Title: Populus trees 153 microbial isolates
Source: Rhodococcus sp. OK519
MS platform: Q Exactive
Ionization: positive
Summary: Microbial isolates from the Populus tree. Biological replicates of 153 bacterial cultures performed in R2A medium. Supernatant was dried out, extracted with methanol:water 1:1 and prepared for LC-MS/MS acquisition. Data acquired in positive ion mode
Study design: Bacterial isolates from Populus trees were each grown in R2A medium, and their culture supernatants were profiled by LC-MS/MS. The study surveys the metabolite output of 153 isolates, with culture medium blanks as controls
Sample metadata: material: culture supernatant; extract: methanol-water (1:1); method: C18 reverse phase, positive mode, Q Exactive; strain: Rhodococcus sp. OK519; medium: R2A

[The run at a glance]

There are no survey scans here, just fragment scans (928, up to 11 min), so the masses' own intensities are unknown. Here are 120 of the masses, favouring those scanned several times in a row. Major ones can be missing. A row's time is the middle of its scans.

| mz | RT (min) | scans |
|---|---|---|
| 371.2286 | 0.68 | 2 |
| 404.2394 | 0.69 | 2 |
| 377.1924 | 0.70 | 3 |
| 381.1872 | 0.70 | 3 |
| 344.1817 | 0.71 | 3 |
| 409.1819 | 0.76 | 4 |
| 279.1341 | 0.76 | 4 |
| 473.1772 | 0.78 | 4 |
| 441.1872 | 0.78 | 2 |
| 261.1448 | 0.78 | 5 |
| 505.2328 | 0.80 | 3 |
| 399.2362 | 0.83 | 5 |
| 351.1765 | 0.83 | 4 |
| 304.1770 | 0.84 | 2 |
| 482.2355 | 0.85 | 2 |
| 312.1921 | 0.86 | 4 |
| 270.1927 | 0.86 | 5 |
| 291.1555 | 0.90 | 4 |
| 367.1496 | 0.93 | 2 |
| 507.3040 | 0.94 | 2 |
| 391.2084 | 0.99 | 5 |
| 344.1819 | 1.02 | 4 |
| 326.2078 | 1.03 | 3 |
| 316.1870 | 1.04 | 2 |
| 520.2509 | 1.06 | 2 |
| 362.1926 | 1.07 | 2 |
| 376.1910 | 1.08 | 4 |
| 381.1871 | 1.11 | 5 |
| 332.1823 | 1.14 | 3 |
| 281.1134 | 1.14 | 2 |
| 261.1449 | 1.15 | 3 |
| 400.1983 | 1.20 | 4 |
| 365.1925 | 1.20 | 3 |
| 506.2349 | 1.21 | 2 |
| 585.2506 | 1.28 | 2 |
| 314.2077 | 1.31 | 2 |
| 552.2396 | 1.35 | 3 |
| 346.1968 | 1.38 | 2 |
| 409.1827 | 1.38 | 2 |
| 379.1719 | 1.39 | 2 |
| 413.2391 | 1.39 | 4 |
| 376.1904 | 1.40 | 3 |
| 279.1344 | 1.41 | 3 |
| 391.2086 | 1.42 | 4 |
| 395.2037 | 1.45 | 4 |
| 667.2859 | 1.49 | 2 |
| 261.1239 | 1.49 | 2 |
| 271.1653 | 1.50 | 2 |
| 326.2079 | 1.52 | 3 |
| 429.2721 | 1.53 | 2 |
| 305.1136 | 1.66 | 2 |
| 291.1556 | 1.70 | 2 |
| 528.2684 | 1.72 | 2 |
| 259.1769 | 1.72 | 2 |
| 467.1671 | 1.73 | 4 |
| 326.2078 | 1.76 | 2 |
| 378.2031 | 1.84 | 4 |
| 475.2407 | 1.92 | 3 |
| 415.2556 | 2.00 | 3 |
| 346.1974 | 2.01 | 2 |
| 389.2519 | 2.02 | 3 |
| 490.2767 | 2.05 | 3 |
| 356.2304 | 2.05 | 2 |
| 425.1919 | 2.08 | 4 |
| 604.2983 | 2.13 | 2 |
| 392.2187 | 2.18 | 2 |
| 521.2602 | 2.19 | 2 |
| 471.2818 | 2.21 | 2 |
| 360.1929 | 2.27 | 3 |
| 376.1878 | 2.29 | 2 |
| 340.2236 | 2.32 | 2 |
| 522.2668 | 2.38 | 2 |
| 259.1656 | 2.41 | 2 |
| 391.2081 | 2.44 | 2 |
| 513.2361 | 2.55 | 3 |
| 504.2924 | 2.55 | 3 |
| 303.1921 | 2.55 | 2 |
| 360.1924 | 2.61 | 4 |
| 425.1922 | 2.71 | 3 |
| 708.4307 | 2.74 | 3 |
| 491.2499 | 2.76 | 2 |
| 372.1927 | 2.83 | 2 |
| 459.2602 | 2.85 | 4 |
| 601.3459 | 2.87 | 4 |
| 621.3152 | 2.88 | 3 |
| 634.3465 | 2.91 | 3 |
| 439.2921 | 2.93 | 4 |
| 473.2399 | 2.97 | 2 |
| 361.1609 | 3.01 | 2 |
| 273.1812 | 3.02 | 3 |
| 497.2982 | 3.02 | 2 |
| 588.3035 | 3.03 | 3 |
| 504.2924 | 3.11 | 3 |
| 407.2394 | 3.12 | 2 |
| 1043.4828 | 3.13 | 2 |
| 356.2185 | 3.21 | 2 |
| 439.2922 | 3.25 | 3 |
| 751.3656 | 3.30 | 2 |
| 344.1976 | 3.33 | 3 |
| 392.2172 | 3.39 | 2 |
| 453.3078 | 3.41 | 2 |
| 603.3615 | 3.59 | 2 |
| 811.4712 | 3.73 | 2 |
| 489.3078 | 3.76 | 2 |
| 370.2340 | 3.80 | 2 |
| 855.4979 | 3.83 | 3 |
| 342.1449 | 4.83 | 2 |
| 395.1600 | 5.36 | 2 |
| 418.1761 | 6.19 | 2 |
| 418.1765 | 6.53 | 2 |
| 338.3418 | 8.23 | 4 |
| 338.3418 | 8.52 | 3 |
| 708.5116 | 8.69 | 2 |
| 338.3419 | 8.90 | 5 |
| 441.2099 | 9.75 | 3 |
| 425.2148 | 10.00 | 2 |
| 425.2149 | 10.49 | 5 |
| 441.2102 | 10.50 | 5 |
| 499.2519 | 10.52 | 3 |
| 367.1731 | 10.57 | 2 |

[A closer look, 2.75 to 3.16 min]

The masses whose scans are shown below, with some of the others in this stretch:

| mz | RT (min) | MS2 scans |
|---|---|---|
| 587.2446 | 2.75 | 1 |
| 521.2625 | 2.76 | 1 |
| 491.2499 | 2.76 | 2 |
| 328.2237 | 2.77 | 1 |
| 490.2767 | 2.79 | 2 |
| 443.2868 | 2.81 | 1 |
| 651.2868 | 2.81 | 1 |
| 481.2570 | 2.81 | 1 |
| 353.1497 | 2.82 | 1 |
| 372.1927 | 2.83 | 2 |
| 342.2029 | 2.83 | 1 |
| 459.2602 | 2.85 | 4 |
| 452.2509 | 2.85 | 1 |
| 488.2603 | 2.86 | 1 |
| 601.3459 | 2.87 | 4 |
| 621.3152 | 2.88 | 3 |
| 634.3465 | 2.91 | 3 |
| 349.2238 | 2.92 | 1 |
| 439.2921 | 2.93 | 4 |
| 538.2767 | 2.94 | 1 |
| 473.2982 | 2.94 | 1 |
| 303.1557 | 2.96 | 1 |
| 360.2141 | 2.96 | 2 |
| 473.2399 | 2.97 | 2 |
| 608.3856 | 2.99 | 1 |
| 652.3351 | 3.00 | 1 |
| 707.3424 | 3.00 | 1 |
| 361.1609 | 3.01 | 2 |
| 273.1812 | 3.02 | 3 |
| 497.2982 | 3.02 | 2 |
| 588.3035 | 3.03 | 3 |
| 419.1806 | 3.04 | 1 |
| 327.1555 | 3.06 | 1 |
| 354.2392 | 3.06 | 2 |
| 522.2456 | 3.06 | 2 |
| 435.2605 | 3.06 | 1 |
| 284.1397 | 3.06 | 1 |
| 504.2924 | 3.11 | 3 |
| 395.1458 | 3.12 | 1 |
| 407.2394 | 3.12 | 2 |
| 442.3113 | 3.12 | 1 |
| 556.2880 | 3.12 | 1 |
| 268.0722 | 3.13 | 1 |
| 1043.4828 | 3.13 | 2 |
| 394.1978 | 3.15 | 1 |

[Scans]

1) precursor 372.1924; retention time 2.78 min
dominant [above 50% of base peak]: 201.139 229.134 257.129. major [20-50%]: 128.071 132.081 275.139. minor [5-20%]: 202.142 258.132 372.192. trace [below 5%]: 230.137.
C20H26N3O4+; most likely C20H25N3O4 as [M+H]+. No structure assigned. Likely class: Carboxylic acids and derivatives.

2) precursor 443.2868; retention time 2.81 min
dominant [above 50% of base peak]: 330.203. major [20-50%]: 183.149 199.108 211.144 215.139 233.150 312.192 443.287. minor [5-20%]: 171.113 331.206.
C21H39N4O6+; most likely C21H38N4O6 as [M+H]+. No structure assigned. Likely class: Polypeptides.

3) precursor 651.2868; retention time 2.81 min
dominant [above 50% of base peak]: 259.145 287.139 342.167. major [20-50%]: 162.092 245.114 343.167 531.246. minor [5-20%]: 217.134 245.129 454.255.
Ion formula probably C30H43N4O12+.

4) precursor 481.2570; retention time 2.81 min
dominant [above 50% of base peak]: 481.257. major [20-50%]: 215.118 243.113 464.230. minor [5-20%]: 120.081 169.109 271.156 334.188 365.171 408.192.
Losses from the precursor: NH3 to 464.230. Ion formula probably C25H33N6O4+.

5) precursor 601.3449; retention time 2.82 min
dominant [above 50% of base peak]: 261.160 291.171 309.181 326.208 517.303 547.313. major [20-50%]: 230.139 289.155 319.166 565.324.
Losses from the precursor: 2 H2O to 565.324, 3 H2O to 547.313. C28H49N4O10+; most likely C28H48N4O10 as [M+H]+. No structure assigned.

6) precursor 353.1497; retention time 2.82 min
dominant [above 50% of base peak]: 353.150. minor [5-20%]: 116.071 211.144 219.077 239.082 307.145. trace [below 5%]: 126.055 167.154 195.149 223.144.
C20H21N2O4+; most likely C20H20N2O4 as [M+H]+. No structure assigned.

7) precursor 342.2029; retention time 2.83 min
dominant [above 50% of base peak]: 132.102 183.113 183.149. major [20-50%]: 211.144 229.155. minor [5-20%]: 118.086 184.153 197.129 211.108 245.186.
C16H28N3O5+; most likely C16H27N3O5 as [M+H]+. No structure assigned.

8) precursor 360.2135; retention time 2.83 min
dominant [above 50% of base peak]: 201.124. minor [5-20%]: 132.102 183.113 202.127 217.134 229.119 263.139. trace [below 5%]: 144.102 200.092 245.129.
The ion is C16H30N3O6+. May be an in-source fragment.

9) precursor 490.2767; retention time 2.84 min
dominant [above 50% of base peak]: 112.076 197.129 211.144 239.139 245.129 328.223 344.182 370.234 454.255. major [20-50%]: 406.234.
Losses from the precursor: 2 H2O to 454.255, C6H10O5 to 328.223. Ion formula probably C22H40N3O9+.

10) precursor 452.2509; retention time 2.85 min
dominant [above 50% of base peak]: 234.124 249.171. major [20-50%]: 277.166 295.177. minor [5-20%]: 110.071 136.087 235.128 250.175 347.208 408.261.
Losses from the precursor: CO2 to 408.261, C8H13NO5 to 249.171. Ion formula probably C21H34N5O6+.

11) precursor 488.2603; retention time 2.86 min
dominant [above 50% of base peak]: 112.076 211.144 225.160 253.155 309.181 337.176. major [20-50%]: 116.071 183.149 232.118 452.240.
C22H38N3O9+; most likely C22H37N3O9 as [M+H]+. No structure assigned. Likely class: Carboxylic acids and derivatives.

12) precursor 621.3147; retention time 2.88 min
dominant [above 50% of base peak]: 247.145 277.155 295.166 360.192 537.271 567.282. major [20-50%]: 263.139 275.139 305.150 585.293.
Losses from the precursor: 2 H2O to 585.293, 3 H2O to 567.282. Candidate ion formulas, none certain: C33H46N2NaO8+, score 0.14.

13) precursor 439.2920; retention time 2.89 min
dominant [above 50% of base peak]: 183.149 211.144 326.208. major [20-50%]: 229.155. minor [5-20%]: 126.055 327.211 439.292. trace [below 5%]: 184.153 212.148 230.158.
C22H39N4O5+; most likely C22H38N4O5 as [M+H]+. No structure assigned. Likely class: Polypeptides.
Possible structures for C22H38N4O5 [M+H]+ (probability): CC(C)CC(N)C(=O)N1CCCC1C(=O)N1CCCC1C(=O)NC(CC(C)C)C(=O)O (0.09) | CCC(C)C(N)C(=O)N1CCCC1C(=O)N1CCCC1C(=O)NC(CC(C)C)C(=O)O (in silico) (0.07) | CCC(C)C(NC(=O)C1CCCN1C(=O)C1CCCN1C(=O)C(N)CC(C)C)C(=O)O (in silico) (0.04) | CCC(C)C(N)C(=O)N1CCCC1C(=O)N1CCCC1C(=O)NC(C(=O)O)C(C)CC (in silico) (0.04) | none of these (0.76)

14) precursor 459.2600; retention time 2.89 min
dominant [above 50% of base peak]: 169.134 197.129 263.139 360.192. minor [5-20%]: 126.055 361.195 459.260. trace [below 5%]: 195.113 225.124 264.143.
C24H35N4O5+; most likely C24H34N4O5 as [M+H]+. No structure assigned. Likely class: Polypeptides.
Possible structures for C24H34N4O5 [M+H]+ (probability): CC(C)C(N)C(=O)N1CCCC1C(=O)N1CCCC1C(=O)NC(Cc1ccccc1)C(=O)O (in silico) (0.23) | none of these (0.77)

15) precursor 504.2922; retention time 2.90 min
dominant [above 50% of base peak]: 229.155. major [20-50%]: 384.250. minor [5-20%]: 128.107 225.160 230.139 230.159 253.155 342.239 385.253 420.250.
C23H42N3O9+; most likely C23H41N3O9 as [M+H]+. No structure assigned.

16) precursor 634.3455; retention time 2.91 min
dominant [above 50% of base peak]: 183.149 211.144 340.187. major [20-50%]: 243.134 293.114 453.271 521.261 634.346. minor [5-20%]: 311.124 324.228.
C31H48N5O9+; most likely C31H47N5O9 as [M+H]+. No structure assigned. Likely class: Polypeptides.

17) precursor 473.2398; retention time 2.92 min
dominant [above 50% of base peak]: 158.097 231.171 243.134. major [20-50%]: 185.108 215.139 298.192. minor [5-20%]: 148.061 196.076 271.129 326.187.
C24H33N4O6+; most likely C24H32N4O6 as [M+H]+. No structure assigned.

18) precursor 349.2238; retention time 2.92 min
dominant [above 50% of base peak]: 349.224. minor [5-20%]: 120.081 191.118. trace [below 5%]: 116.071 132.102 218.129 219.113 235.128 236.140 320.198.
C18H29N4O3+; most likely C18H28N4O3 as [M+H]+. No structure assigned.

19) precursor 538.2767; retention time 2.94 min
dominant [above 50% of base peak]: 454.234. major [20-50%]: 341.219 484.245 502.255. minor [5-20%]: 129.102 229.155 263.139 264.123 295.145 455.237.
Losses from the precursor: 2 H2O to 502.255, 3 H2O to 484.245. Candidate ion formulas, none certain: C26H40N3O9+, score 0.68. The first would be C26H39N3O9 as [M+H]+.

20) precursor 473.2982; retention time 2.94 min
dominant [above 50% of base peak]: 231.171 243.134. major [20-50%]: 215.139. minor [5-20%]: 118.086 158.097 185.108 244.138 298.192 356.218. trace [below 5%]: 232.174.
C22H41N4O7+; most likely C22H40N4O7 as [M+H]+. No structure assigned.

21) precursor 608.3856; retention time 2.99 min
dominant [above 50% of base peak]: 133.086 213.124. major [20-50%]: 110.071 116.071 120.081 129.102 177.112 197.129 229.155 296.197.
Ion formula probably C26H58NO14+. This scan alone may not settle the call.

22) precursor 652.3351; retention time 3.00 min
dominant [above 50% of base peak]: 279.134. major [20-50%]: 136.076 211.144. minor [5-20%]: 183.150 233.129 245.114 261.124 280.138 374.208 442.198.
Tentatively CC(C)CC(N)C(=O)N1CCCC1C(=O)NC(Cc1ccc(O)cc1)C(=O)N1CCCC1C(=O)NC(Cc1ccc(O)cc1)C(=O)O or a related isomer (C34H45N5O8, [M+H]+).
Possible structures for C34H45N5O8 [M+H]+ (probability): CC(C)CC(N)C(=O)N1CCCC1C(=O)NC(Cc1ccc(O)cc1)C(=O)N1CCCC1C(=O)NC(Cc1ccc(O)cc1)C(=O)O (0.24) | CCC(C)C(N)C(=O)N1CCCC1C(=O)NC(Cc1ccc(O)cc1)C(=O)N1CCCC1C(=O)NC(Cc1ccc(O)cc1)C(=O)O (in silico) (0.04) | none of these (0.72)

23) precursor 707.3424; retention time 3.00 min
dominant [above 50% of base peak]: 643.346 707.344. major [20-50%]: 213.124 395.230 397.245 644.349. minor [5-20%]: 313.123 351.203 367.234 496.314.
No confident match or formula.

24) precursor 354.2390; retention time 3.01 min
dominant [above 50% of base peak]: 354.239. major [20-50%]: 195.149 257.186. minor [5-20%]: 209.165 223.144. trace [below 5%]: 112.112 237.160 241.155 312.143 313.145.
C18H32N3O4+; most likely C18H31N3O4 as [M+H]+. No structure assigned. Likely class: Carboxylic acids and derivatives.

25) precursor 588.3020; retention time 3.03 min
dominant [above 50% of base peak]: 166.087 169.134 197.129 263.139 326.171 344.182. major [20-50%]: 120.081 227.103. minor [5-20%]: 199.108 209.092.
C29H42N5O8+; most likely C29H41N5O8 as [M+H]+. No structure assigned. Likely class: Polypeptides.

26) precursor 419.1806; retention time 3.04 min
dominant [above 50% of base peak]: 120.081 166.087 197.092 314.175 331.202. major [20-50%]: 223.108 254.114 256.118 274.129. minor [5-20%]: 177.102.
Ion formula probably C21H27N2O7+. This spectrum alone may not be enough to confirm it.

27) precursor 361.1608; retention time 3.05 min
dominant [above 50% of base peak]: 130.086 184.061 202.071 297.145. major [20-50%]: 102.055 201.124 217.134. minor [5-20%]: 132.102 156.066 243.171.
C15H25N2O8+; most likely C15H24N2O8 as [M+H]+. No structure assigned.

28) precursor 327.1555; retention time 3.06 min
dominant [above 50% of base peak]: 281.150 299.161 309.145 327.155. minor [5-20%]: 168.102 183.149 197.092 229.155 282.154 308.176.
The ion is C15H23N2O6+.

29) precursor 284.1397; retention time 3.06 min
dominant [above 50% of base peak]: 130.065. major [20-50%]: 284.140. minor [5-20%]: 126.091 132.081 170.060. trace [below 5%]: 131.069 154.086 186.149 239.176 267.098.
C16H17N3O2, seen as [M+H]+. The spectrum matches cyclo(L-Trp-L-Pro), O=C1NC(Cc2c[nH]c3ccccc23)C(=O)N2CCCC12 (MSI level 2). (Organic acids and derivatives > Carboxylic acids and derivatives)

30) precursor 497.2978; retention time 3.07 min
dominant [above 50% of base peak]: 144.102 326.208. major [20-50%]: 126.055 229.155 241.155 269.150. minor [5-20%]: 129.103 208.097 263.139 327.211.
C24H41N4O7+; most likely C24H40N4O7 as [M+H]+. No structure assigned.

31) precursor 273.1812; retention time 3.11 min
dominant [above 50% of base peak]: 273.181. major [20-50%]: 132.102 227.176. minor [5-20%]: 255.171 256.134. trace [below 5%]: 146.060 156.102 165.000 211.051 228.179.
The ion is C13H25N2O4+. Likely class: Carboxylic acids and derivatives. May be an in-source fragment.

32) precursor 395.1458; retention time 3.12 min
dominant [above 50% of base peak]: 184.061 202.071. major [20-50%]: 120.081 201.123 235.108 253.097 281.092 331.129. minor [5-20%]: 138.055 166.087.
Losses from the precursor: CH2O2 + H2O to 331.129. Fragments with one fitting formula: 138.055 C7H8NO2+. Candidate ion formulas, none certain: C18H23N2O8+, score 0.70. The first would be C18H22N2O8 as [M+H]+.

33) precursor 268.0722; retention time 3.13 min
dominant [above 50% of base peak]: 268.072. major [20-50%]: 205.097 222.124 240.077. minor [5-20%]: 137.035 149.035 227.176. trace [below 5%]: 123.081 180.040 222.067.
Losses from the precursor: CO to 240.077. Fragments with one fitting formula: 123.081 C8H11O+.

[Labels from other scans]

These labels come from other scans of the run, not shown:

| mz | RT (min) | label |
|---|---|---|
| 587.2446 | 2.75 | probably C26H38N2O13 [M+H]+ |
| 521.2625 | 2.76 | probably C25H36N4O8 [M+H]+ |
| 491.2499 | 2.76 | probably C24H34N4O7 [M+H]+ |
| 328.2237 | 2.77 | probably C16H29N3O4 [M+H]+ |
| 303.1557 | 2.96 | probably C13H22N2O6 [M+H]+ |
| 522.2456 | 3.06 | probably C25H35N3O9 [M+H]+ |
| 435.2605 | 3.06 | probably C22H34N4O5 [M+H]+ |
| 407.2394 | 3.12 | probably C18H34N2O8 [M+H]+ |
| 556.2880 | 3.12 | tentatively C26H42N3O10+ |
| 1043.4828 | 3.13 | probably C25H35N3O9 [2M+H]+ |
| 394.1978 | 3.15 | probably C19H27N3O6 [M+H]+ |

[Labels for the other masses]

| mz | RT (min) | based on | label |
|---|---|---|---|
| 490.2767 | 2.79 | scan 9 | tentatively C22H40N3O9+ |
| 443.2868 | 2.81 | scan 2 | probably C21H38N4O6 [M+H]+ |
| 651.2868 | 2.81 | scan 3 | tentatively C30H43N4O12+ |
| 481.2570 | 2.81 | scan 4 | tentatively C25H33N6O4+ |
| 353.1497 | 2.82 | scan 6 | probably C20H20N2O4 [M+H]+ |
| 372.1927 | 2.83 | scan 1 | probably C20H25N3O4 [M+H]+ |
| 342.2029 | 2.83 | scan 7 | probably C16H27N3O5 [M+H]+ |
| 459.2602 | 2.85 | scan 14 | probably C24H34N4O5 [M+H]+ |
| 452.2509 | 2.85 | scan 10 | tentatively C21H34N5O6+ |
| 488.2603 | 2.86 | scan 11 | probably C22H37N3O9 [M+H]+ |
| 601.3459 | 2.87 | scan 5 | probably C28H48N4O10 [M+H]+ |
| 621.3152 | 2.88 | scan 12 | unlabelled |
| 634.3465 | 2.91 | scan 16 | probably C31H47N5O9 [M+H]+ |
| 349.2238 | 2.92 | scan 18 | probably C18H28N4O3 [M+H]+ |
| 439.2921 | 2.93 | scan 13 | probably C22H38N4O5 [M+H]+ |
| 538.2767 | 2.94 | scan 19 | unlabelled |
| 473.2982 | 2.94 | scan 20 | probably C22H40N4O7 [M+H]+ |
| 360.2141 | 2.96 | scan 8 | C16H30N3O6+ |
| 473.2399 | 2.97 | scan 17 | probably C24H32N4O6 [M+H]+ |
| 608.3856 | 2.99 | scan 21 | tentatively C26H58NO14+ |
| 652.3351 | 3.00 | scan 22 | tentatively CC(C)CC(N)C(=O)N1CCCC1C(=O)NC(Cc1ccc(O)cc1)C(=O)N1CCCC1C(=O)NC(Cc1ccc(O)cc1)C(=O)O or an isomer, C34H45N5O8 [M+H]+ |
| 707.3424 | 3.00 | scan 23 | unlabelled |
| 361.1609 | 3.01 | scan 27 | probably C15H24N2O8 [M+H]+ |
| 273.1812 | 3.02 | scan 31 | C13H25N2O4+ |
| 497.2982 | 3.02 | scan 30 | probably C24H40N4O7 [M+H]+ |
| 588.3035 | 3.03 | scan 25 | probably C29H41N5O8 [M+H]+ |
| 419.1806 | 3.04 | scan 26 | tentatively C21H27N2O7+ |
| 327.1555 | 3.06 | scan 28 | C15H23N2O6+ |
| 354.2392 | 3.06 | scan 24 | probably C18H31N3O4 [M+H]+ |
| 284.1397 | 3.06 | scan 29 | putatively cyclo(L-Trp-L-Pro), C16H17N3O2 [M+H]+ |
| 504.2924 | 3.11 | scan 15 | probably C23H41N3O9 [M+H]+ |
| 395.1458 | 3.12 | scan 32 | unlabelled |
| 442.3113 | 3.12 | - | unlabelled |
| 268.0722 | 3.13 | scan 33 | unlabelled |